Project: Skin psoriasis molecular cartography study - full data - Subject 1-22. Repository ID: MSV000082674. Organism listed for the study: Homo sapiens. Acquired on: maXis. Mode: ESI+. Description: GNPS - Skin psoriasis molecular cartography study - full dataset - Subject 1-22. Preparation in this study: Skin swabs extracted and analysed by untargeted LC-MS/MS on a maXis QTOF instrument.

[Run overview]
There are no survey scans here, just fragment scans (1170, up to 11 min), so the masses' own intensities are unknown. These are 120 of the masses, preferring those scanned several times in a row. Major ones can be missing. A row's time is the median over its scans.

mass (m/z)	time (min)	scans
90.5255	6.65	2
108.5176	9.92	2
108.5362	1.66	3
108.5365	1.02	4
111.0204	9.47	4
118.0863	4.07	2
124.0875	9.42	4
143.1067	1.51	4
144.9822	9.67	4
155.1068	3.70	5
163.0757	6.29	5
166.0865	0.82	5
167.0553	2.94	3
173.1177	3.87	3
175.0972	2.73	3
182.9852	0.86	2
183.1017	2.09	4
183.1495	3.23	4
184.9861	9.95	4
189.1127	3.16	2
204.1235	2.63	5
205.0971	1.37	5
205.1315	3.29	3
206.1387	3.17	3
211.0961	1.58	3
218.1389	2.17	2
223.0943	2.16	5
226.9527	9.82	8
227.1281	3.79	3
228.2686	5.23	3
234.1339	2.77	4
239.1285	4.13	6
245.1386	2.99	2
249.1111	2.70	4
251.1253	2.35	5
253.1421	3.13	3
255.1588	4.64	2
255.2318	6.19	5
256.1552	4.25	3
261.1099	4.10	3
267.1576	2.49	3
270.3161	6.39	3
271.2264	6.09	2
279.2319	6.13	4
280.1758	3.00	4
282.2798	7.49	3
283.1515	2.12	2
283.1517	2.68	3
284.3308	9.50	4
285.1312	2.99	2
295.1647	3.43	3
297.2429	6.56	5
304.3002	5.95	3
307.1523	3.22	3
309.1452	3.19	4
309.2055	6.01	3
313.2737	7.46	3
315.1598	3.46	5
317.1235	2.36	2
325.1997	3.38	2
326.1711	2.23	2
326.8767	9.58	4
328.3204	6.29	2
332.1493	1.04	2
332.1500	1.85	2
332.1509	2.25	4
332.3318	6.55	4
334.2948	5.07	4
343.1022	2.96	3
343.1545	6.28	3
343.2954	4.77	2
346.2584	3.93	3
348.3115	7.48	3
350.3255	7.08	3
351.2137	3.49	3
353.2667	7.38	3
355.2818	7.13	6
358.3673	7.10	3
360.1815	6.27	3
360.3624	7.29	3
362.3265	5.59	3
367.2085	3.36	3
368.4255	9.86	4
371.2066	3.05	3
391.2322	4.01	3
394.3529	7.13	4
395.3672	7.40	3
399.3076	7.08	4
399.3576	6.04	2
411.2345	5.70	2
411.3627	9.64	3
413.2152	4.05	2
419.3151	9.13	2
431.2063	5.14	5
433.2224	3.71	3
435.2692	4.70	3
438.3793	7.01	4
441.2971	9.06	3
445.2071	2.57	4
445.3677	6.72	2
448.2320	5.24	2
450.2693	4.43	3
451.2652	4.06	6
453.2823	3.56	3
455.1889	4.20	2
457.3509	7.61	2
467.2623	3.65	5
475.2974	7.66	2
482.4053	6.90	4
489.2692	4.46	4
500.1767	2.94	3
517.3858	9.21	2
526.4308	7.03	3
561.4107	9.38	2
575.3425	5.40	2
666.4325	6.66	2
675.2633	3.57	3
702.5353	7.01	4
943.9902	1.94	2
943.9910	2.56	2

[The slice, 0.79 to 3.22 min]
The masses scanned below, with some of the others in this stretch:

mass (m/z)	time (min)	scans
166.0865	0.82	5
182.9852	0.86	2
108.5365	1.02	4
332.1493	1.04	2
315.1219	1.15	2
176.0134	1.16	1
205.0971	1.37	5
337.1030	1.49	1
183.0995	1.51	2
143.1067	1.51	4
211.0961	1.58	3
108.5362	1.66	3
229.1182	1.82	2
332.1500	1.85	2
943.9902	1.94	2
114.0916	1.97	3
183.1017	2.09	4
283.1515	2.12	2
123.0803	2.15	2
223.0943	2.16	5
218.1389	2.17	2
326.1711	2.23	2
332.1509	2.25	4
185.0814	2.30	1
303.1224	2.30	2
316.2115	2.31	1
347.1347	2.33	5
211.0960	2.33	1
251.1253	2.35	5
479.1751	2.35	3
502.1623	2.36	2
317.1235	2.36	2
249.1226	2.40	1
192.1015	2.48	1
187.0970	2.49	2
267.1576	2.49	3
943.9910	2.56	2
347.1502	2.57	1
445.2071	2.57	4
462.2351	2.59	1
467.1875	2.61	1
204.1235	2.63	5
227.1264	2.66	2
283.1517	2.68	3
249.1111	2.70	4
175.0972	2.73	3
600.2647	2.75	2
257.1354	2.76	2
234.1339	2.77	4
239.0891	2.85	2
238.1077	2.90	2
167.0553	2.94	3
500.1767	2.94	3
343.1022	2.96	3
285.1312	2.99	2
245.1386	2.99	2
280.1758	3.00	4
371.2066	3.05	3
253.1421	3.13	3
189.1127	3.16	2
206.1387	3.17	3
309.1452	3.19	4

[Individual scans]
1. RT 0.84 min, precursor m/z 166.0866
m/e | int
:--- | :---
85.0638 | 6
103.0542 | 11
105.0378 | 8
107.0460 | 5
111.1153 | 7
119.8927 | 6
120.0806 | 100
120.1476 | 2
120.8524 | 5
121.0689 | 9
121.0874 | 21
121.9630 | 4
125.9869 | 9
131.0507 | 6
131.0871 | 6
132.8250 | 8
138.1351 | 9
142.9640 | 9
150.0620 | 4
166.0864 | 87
Ion C9H12NO2+, likely [M+H]+ of C9H11NO2; structure open.
Possible structures (probability):
Phenylalanine, NC(Cc1ccccc1)C(=O)O as [M+H]+, p=0.07
Cinnamic acid, O=C(O)C=Cc1ccccc1 as [M+NH4]+, p=0.04
something else, p=0.89
Peak formulas, by exact mass:
m/z 166.0864 precursor
m/z 121.0874 C8H11N+•
m/z 120.0806 C8H10N+ loss of CH2O2
m/z 103.0542 C8H7+ loss of CH5NO2
m/z 85.0638 C5H9O+ loss of C4H3NO

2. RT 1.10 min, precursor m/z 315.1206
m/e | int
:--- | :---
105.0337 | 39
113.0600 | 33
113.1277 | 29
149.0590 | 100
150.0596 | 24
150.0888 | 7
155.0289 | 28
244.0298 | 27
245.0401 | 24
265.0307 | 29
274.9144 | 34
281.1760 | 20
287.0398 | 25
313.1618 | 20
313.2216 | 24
Tentative composition C18H19O5+. This scan alone may not settle the call. Much of the strong signal is not assigned to this ion.

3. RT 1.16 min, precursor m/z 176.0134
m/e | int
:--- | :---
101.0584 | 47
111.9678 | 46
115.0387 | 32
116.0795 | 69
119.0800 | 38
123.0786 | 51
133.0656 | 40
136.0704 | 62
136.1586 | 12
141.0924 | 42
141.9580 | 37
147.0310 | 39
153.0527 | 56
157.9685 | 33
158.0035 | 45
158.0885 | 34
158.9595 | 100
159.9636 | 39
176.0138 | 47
Losses from the precursor: H2O to 158.0035. Fragments with one fitting formula: 115.0387 C5H7O3+. Formula: undetermined. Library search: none.

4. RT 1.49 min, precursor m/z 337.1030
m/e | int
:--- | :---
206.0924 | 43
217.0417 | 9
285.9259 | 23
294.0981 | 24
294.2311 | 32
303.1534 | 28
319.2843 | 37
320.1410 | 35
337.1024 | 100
Tentative composition C18H18NaO5+. Another ion of the same compound would help confirm this. Much of the strong signal is not assigned to this ion.

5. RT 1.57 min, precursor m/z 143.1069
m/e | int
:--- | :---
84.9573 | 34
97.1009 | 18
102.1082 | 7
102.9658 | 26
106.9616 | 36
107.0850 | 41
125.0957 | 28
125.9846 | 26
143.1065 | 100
Ion C8H15O2+, likely [M+H]+ of C8H14O2; structure open.

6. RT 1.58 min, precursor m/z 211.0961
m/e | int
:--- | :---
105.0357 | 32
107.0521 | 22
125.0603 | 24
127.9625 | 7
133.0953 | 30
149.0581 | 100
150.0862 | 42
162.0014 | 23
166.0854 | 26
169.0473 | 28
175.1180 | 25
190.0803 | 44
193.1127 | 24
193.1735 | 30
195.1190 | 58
Ion formula C11H15O4+; adduct and structure open. This scan alone may not settle the call. Much of the strong signal is not assigned to this ion.

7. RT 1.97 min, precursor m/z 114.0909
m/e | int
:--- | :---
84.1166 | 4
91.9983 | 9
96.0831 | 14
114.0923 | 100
Tentative composition C6H12NO+.

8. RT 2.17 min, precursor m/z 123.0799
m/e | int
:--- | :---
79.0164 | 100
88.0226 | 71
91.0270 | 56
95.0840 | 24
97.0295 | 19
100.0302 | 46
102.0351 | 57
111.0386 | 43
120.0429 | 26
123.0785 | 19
Losses from the precursor: CO to 95.0840. Formula: undetermined. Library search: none.

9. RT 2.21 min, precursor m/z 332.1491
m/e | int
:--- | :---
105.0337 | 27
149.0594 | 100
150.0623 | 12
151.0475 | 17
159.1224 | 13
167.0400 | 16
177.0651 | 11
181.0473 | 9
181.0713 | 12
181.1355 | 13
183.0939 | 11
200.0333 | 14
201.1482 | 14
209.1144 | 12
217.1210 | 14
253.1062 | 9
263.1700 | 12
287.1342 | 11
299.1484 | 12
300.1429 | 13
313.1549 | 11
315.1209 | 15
Ion formula C18H22NO5+; adduct and structure open.
Possible structures for C18H18O5 [M+NH4]+ (probability):
Diethylene glycol dibenzoate, O=C(OCCOCCOC(=O)c1ccccc1)c1ccccc1, p=0.19
something else, p=0.81
Peak formulas, by exact mass:
m/z 315.1209 C18H19O5+ loss of NH3
m/z 253.1062 C13H17O5+ loss of C5H5N
m/z 217.1210 C14H17O2+
m/z 200.0333 C11H6NO3+
m/z 149.0594 C9H9O2+
m/z 105.0337 C7H5O+

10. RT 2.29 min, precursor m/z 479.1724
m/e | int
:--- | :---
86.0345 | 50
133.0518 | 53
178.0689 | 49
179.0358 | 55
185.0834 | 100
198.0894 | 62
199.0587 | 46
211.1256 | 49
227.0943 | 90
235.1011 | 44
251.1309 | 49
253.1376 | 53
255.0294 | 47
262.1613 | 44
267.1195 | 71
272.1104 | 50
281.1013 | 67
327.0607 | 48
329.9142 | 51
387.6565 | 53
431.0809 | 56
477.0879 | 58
Tentative composition C20H31O13+. This scan alone may not settle the call. Much of the strong signal is not assigned to this ion.

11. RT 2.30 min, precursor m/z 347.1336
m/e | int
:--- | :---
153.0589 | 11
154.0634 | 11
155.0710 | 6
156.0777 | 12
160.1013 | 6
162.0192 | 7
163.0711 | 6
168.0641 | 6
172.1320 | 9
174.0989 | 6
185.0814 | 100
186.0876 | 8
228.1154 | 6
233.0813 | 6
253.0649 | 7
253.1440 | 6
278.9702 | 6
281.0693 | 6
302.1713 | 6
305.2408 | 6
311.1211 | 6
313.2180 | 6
Ion C15H23O9+, likely [M+H]+ of C15H22O9; structure open.
Peak formulas, by exact mass:
m/z 233.0813 C13H13O4+
m/z 185.0814 C9H13O4+
m/z 155.0710 C8H11O3+
m/z 154.0634 C8H10O3+•

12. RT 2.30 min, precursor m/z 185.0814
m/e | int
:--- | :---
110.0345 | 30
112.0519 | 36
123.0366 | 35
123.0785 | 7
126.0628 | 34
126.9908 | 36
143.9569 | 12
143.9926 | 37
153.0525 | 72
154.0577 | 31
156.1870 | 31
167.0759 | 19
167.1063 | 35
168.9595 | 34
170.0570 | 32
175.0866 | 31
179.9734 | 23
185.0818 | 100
Ion formula C9H13O4+; adduct and structure open. This scan alone may not settle the call. Much of the strong signal is not assigned to this ion.

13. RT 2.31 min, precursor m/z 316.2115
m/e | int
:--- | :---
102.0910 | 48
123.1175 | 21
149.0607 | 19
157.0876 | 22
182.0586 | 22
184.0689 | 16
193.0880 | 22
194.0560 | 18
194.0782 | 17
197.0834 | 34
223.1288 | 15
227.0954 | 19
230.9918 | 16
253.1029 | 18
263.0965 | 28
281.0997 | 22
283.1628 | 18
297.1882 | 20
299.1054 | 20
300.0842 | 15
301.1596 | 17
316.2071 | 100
Fragments with one fitting formula: 123.1175 C9H15+. Formula: undetermined. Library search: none.

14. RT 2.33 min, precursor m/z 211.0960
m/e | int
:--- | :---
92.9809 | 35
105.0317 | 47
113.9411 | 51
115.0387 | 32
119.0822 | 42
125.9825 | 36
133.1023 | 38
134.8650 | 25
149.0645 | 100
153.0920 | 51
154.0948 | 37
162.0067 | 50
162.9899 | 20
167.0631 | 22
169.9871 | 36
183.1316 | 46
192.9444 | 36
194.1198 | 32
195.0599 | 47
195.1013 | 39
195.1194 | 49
Ion formula C11H15O4+; adduct and structure open. This scan alone may not settle the call. Much of the strong signal is not assigned to this ion.

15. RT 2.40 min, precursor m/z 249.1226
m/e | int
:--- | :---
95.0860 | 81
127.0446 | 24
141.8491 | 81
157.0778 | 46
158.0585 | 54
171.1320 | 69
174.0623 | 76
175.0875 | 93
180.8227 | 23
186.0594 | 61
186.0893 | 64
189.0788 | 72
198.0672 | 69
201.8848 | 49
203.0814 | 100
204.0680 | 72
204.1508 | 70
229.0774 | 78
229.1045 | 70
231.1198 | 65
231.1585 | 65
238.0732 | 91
Losses from the precursor: C2H6O to 203.0814, C3H9NO2 to 158.0585. Fragments with one fitting formula: 95.0860 C7H11+. Formula: undetermined. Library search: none.

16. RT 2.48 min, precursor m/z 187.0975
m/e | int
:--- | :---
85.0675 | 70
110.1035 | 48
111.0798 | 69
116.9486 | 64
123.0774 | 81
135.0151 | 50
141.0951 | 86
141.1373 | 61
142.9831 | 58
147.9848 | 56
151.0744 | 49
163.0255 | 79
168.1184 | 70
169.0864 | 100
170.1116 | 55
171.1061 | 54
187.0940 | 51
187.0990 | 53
Ion formula C9H15O4+; adduct and structure open. This scan alone may not settle the call. Much of the strong signal is not assigned to this ion.

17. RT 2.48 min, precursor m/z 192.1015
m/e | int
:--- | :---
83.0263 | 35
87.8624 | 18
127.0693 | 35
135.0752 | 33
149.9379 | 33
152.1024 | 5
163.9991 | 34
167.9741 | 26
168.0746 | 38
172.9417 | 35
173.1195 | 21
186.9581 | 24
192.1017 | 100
Tentative composition C11H14NO2+. This scan alone may not settle the call. Much of the strong signal is not assigned to this ion.

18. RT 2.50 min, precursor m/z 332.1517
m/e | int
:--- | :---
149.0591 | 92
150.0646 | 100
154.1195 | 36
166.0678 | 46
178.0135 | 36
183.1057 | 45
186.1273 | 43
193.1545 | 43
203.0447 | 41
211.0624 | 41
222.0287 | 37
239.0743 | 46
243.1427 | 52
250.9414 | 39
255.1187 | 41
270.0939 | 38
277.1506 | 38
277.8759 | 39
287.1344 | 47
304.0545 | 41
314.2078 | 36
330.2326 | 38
Tentative composition C18H22NO5+. This scan alone may not settle the call. Much of the strong signal is not assigned to this ion.

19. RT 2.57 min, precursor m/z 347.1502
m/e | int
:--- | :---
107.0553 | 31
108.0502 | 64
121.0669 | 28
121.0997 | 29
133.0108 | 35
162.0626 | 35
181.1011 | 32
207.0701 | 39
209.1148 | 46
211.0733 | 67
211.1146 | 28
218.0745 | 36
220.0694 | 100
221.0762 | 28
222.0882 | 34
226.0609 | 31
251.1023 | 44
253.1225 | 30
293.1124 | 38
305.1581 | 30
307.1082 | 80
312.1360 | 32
Tentative composition C19H23O6+. This scan alone may not settle the call. Much of the strong signal is not assigned to this ion.

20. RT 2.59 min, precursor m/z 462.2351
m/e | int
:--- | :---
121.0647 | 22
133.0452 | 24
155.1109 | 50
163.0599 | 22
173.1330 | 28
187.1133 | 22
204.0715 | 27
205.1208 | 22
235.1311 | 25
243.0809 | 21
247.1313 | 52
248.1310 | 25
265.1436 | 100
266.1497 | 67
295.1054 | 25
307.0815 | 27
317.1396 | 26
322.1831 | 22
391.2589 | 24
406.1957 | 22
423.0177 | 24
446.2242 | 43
Fragments with one fitting formula: 173.1330 C13H17+. Formula: undetermined. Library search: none.

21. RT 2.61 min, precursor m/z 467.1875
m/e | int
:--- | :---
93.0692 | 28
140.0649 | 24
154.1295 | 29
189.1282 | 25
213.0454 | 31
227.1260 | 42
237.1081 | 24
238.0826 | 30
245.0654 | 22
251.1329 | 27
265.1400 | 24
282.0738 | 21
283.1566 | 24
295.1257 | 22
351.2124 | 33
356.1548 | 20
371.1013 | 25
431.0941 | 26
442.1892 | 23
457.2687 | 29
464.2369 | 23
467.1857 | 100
Ion formula C21H32NaO10+; adduct and structure open. Another ion of the same compound would help confirm this.

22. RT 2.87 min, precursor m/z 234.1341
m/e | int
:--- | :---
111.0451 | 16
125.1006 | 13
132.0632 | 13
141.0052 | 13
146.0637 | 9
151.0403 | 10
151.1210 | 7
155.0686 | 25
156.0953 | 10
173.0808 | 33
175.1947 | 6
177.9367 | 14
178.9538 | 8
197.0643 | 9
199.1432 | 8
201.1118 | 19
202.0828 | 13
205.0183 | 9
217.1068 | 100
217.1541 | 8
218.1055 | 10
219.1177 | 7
Ion formula C10H20NO5+; adduct and structure open.
Peak formulas, by exact mass:
m/z 217.1068 C10H17O5+ loss of NH3
m/z 173.0808 C8H13O4+ loss of C2H7NO
m/z 111.0451 C6H7O2+

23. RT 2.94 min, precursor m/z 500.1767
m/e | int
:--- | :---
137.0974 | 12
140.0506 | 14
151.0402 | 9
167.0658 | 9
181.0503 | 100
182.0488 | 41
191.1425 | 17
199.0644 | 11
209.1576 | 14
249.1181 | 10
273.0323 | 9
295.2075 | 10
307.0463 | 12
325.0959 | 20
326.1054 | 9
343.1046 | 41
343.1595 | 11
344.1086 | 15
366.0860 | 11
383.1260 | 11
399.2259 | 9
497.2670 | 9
Ion C22H30NO12+, likely [M+NH4]+ of C22H26O12; structure open.
Possible structures for C22H26O12 [M+NH4]+ (probability):
4-Hydroxy-2-methoxyphenol 1-O-(6-O-syringoyl)glucoside, COc1cc(O)ccc1OC1OC(COC(=O)c2cc(OC)c(O)c(OC)c2)C(O)C(O)C1O, p=0.37
COc1cc(OC2OC(COC(=O)c3cc(OC)c(O)c(OC)c3)C(O)C(O)C2O)ccc1O, p=0.14
COc1ccc(OC2OC(COC(=O)c3cc(OC)c(O)c(OC)c3)C(O)C(O)C2O)c(O)c1, p=0.08
something else, p=0.41
Peak formulas, by exact mass:
m/z 343.1046 C15H19O9+
m/z 326.1054 C11H20NO10+
m/z 307.0463 C14H11O8+
m/z 191.1425 C13H19O+
m/z 181.0503 C9H9O4+

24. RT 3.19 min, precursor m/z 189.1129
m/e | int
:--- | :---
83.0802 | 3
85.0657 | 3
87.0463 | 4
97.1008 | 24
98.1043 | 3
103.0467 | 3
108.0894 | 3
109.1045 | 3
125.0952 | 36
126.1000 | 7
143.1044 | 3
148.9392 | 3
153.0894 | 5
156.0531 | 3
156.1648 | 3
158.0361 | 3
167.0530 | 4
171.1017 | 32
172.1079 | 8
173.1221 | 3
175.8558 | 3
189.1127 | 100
Ion formula C9H17O4+; adduct and structure open.
Possible structures for C9H16O4 [M+H]+ (probability):
Azelaic acid, O=C(O)CCCCCCCC(=O)O, p=0.10
something else, p=0.90
Peak formulas, by exact mass:
m/z 189.1127 precursor
m/z 171.1017 C9H15O3+ loss of H2O
m/z 125.0952 C8H13O+ loss of CH2O2 + H2O
m/z 97.1008 C7H13+ loss of C2H4O4
m/z 85.0657 C5H9O+

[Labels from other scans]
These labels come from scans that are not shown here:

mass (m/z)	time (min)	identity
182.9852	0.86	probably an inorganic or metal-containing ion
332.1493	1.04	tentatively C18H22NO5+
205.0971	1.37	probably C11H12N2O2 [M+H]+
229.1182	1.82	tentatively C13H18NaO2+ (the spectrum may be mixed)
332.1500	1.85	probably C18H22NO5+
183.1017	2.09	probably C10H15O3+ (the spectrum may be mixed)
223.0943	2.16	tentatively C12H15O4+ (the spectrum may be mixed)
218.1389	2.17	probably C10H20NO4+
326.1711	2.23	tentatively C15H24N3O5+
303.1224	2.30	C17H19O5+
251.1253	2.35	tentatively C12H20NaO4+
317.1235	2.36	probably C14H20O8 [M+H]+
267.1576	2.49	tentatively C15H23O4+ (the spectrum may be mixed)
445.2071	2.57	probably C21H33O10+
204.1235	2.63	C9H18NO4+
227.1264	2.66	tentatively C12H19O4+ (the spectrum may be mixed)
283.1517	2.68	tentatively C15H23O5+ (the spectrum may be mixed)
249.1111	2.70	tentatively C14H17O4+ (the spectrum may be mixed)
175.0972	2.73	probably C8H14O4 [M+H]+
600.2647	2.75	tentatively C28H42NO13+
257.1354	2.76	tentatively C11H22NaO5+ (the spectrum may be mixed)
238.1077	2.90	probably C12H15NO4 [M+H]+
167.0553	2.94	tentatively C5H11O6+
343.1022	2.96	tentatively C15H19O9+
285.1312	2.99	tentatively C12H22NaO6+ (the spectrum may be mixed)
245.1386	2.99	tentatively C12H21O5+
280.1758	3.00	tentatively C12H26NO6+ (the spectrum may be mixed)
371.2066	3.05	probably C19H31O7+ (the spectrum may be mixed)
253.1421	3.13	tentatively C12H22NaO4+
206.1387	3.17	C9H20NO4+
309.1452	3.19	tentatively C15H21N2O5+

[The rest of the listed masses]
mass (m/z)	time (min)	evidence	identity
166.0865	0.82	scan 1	probably C9H11NO2 [M+H]+
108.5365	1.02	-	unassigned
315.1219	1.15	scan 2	tentatively C18H19O5+ (the spectrum may be mixed)
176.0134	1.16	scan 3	unassigned
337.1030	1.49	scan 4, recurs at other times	tentatively C18H18NaO5+ (the spectrum may be mixed) (perhaps background, or a peak's tail)
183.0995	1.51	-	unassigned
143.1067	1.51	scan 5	probably C8H14O2 [M+H]+
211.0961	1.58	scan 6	probably C11H15O4+ (the spectrum may be mixed)
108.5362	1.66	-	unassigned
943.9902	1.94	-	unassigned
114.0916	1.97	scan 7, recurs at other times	tentatively C6H12NO+ (perhaps background, or a peak's tail)
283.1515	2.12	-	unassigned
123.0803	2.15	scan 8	unassigned
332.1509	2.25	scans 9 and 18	C18H22NO5+
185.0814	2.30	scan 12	probably C9H13O4+ (the spectrum may be mixed)
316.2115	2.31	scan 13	unassigned
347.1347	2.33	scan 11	probably C15H22O9 [M+H]+
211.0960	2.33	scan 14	probably C11H15O4+ (the spectrum may be mixed)
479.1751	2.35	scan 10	tentatively C20H31O13+ (the spectrum may be mixed)
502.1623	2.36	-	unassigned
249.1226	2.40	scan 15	unassigned
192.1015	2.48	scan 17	tentatively C11H14NO2+ (the spectrum may be mixed)
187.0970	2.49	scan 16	probably C9H15O4+ (the spectrum may be mixed)
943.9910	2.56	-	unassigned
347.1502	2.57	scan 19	tentatively C19H23O6+ (the spectrum may be mixed)
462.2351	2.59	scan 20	unassigned
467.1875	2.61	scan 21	probably C21H32NaO10+
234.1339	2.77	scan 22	C10H20NO5+
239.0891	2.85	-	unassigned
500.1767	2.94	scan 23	probably C22H26O12 [M+NH4]+
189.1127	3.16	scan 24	C9H17O4+